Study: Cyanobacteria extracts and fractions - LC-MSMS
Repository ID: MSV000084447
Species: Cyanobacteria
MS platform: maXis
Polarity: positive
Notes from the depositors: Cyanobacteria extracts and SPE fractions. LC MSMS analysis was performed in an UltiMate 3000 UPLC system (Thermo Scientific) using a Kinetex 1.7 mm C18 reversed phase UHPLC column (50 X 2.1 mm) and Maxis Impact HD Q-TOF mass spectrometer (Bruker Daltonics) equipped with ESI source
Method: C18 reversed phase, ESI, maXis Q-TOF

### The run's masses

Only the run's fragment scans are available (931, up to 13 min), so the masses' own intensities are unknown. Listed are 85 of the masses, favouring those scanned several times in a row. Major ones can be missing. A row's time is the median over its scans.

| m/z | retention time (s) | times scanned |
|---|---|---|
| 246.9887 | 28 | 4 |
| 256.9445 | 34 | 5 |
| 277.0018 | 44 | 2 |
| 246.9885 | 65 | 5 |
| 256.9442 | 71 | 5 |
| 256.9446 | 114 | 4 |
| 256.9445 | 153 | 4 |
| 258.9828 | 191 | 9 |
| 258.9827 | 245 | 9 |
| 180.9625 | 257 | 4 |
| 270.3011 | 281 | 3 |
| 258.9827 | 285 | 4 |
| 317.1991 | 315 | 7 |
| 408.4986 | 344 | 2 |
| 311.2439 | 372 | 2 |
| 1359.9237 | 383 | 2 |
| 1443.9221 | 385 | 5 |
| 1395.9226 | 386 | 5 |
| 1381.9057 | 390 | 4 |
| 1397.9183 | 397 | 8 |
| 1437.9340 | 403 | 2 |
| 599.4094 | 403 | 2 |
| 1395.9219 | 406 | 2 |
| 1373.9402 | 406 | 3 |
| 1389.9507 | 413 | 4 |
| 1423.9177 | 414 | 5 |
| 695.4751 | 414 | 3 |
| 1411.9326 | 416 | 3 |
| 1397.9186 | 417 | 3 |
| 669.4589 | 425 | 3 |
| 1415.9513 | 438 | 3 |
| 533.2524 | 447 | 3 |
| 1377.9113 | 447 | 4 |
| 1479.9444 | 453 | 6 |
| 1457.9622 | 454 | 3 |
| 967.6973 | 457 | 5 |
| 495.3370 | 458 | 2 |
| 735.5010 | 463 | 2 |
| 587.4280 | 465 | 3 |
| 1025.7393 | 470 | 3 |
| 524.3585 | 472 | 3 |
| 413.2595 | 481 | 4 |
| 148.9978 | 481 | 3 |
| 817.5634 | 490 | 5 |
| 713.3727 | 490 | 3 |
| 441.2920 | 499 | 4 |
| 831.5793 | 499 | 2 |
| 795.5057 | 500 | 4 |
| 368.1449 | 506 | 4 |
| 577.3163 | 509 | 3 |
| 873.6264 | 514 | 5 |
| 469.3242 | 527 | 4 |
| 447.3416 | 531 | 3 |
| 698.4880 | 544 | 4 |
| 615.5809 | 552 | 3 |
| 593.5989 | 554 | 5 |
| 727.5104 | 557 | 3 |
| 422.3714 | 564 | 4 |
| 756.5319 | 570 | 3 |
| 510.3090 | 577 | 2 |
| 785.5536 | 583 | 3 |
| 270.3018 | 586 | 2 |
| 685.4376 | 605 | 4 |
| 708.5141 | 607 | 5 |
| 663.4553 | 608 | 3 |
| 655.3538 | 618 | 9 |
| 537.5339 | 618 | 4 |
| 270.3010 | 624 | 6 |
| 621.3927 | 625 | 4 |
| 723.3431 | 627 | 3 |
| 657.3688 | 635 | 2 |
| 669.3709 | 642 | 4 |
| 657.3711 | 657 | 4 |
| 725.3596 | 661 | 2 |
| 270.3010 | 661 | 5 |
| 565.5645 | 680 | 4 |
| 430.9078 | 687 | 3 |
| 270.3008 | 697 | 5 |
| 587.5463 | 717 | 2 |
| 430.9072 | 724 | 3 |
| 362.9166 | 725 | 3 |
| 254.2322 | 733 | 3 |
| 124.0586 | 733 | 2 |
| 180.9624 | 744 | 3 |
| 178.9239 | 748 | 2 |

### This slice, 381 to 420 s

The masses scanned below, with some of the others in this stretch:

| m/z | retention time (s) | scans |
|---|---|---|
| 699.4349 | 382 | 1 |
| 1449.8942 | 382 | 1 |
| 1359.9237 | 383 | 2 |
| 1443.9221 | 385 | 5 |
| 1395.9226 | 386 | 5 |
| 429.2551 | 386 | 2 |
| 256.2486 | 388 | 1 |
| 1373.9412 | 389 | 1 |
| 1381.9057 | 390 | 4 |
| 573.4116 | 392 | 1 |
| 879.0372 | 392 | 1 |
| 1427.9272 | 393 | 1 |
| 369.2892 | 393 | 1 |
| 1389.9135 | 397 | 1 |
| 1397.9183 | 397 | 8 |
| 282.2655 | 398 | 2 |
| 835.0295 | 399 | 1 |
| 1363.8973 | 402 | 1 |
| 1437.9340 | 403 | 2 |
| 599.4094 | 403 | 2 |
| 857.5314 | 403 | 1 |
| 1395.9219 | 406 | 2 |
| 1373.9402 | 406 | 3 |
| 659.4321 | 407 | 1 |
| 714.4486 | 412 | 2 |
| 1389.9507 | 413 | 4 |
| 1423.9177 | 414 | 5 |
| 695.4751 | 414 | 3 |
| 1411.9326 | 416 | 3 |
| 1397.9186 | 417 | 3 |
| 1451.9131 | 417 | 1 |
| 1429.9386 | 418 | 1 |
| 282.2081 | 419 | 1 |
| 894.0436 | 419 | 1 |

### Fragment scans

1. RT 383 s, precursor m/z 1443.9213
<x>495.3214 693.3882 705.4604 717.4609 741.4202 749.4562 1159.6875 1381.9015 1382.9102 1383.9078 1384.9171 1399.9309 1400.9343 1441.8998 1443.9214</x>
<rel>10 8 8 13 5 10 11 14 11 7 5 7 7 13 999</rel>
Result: Ion formula probably C78H132NaO22+. This ion alone may not settle the call.

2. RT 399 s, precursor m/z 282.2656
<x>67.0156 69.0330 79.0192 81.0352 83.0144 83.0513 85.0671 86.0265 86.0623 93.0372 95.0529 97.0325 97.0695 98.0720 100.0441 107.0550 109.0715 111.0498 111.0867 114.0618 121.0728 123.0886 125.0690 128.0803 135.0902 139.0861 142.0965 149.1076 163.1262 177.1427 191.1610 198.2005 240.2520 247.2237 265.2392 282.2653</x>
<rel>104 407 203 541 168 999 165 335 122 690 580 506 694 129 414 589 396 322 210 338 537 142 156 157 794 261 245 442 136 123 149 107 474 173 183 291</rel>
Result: Mass differences fit NH3 to 265.2392, C2H2O to 240.2520. Formula: undetermined. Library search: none.

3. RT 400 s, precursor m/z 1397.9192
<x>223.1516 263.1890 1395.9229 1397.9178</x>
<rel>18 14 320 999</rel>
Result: Composition C77H130NaO20+; not identified further. This ion alone may not settle the call.

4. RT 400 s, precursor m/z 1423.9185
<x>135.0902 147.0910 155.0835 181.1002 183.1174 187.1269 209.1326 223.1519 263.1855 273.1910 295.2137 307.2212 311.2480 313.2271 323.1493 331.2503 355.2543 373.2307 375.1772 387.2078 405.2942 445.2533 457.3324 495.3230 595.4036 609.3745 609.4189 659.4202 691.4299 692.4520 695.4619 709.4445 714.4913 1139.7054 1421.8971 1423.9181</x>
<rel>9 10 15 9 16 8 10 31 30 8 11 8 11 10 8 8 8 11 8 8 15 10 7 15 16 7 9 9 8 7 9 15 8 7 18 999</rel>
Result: Ion formula probably C75H132NaO23+. This ion alone may not settle the call. Confidence 0.79.
Peaks:
- 183.1174 = C14H15+
- 209.1326 = C16H17+
- 223.1519 = C10H23O5+
- 263.1855 = C13H27O5+
- 295.2137 = C14H31O6+
- 307.2212 = C17H32NaO3+
- 331.2503 = C18H35O5+
- 373.2307 = C21H34NaO4+
- 405.2942 = C23H42NaO4+
- 1423.9181 = C75H132NaO23+ precursor

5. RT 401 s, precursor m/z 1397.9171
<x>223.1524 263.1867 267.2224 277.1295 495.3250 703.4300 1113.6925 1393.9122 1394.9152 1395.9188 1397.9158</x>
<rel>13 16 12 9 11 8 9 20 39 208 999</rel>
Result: Composition C77H130NaO20+; not identified further. This ion alone may not settle the call.

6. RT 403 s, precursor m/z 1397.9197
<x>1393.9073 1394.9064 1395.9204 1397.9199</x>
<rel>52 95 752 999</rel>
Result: Composition C77H130NaO20+; not identified further. This ion alone may not settle the call.

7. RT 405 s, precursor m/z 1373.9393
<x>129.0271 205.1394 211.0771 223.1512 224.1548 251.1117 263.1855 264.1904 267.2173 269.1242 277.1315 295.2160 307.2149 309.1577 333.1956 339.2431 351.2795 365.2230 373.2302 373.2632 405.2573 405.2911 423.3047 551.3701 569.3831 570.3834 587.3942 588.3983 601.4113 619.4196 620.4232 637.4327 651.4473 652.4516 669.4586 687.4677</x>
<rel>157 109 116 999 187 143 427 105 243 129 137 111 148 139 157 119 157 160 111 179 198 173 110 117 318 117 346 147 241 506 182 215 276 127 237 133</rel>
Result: [M+H]+ of C74H132O22, probably Symplocolide A, COC1CC(O)CC(=O)OC(C(C)C(O)C(C)CCC2CC(OC)CC(C)O2)C(C)C(O)CC(O)C(C)C(OC)CC2CC=CC(CC(OC)CC(O)CC(=O)OC(C(C)C(O)C(C)CCC3CC(OC)CC(C)O3)C(C)C(O)CC(O)C(C)C(OC)CC3CC=CC(C1)O3)O2. Some main peaks are unassigned, so the spectrum may be mixed.

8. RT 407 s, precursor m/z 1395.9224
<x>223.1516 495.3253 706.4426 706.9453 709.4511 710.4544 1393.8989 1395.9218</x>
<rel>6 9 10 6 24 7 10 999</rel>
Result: Comes out with scan 7, and the two masses fit one molecule, C74H132O22, as [M+H]+ there and [M+Na]+ here. That would make the ion C74H132NaO22+.

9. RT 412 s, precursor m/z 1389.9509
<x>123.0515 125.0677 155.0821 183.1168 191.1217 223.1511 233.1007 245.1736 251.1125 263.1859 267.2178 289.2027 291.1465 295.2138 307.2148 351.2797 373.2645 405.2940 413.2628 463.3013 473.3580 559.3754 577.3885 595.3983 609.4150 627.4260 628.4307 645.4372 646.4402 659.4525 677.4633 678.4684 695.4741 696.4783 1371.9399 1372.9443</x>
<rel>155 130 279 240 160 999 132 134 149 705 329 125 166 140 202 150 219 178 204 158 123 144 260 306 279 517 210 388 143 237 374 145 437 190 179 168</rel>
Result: Composition C78H133O20+; not identified further. Some main peaks are unassigned, so the spectrum may be mixed.

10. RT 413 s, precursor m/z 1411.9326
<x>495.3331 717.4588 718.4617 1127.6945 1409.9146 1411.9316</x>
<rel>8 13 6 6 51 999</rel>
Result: Ion formula probably C78H132NaO20+.

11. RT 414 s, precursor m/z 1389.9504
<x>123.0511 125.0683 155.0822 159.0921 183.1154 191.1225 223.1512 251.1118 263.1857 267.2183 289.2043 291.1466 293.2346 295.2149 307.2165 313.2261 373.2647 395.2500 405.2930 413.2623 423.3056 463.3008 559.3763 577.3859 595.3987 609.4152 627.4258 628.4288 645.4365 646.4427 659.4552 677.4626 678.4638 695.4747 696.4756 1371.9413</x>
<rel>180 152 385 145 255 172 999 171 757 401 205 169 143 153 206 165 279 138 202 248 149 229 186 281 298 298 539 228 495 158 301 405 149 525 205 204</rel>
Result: Composition C78H133O20+; not identified further. Some main peaks are unassigned, so the spectrum may be mixed.

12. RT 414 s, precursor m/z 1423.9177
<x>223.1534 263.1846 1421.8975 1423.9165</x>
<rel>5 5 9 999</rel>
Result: Ion formula probably C75H132NaO23+. This ion alone may not settle the call. Confidence 0.75.
Peaks:
- 223.1534 = C10H23O5+
- 263.1846 = C13H27O5+
- 1423.9165 = C75H132NaO23+ precursor

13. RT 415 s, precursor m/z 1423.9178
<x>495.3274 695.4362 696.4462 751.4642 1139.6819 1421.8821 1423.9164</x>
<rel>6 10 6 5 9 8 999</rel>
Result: Ion formula probably C75H132NaO23+. This ion alone may not settle the call.

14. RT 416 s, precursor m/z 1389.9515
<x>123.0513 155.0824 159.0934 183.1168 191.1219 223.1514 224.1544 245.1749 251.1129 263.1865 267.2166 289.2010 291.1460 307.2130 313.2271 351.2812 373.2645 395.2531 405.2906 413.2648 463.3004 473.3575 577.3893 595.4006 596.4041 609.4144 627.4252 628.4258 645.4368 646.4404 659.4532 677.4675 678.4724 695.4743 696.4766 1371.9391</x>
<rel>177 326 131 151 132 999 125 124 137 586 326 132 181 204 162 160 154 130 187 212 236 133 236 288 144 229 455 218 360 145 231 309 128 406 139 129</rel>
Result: Composition C78H133O20+; not identified further. Some main peaks are unassigned, so the spectrum may be mixed.

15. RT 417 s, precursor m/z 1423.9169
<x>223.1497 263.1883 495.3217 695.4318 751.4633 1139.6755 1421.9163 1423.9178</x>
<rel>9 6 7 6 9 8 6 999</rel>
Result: Ion formula probably C75H132NaO23+. This ion alone may not settle the call.

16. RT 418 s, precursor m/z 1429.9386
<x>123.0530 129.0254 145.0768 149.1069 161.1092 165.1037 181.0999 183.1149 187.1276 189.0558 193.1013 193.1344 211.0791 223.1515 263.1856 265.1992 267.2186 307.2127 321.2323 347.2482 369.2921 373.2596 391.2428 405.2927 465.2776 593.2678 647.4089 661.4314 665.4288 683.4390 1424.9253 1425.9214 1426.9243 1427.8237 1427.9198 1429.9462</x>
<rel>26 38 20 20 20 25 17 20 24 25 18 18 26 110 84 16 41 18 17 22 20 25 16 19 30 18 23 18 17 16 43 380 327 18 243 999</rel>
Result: Ion formula probably C78H134NaO21+. This ion alone may not settle the call.

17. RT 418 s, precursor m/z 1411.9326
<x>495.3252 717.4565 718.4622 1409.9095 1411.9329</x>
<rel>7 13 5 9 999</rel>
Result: Ion formula probably C78H132NaO20+.

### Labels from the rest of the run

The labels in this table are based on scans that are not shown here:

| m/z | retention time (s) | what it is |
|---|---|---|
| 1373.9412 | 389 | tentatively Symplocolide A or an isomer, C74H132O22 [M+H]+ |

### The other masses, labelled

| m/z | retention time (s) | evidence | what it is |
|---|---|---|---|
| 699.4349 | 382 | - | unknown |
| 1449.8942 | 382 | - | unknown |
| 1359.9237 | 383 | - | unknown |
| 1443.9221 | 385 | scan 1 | tentatively C78H132NaO22+ |
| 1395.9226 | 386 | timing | probably [M+Na]+ of the molecule that gives 1373.9412 (tentatively Symplocolide A or an isomer) |
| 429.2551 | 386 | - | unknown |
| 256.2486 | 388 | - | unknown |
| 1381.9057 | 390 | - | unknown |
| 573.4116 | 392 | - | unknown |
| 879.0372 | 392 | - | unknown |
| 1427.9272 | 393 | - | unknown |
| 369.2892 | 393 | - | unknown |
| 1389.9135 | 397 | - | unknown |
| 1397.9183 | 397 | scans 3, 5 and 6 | probably C77H130NaO20+ |
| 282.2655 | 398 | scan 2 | unknown |
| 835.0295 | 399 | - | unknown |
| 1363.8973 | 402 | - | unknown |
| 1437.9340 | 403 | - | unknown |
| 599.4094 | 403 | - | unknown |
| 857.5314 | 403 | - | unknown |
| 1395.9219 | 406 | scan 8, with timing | probably [M+Na]+ of the molecule that gives 1373.9402 (likely Symplocolide A) |
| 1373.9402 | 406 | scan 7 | likely Symplocolide A, C74H132O22 [M+H]+ (the spectrum may be mixed) |
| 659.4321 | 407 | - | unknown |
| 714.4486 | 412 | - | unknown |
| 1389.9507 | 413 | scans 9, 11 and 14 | probably C78H133O20+ (the spectrum may be mixed) |
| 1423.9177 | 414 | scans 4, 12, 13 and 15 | tentatively C75H132NaO23+ |
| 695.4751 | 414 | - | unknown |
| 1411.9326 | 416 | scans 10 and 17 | tentatively C78H132NaO20+ |
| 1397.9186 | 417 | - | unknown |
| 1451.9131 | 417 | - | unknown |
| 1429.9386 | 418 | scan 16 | tentatively C78H134NaO21+ |
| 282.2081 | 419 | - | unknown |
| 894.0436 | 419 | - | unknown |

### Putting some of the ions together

- At 389 s, 2 masses probably come from one molecule, tentatively Symplocolide A or an isomer (C74H132O22): 1373.9412 [M+H]+ and 1395.9226 [M+Na]+.
- At 406 s, 2 masses probably come from one molecule, likely Symplocolide A (C74H132O22): 1373.9402 [M+H]+ and 1395.9219 [M+Na]+.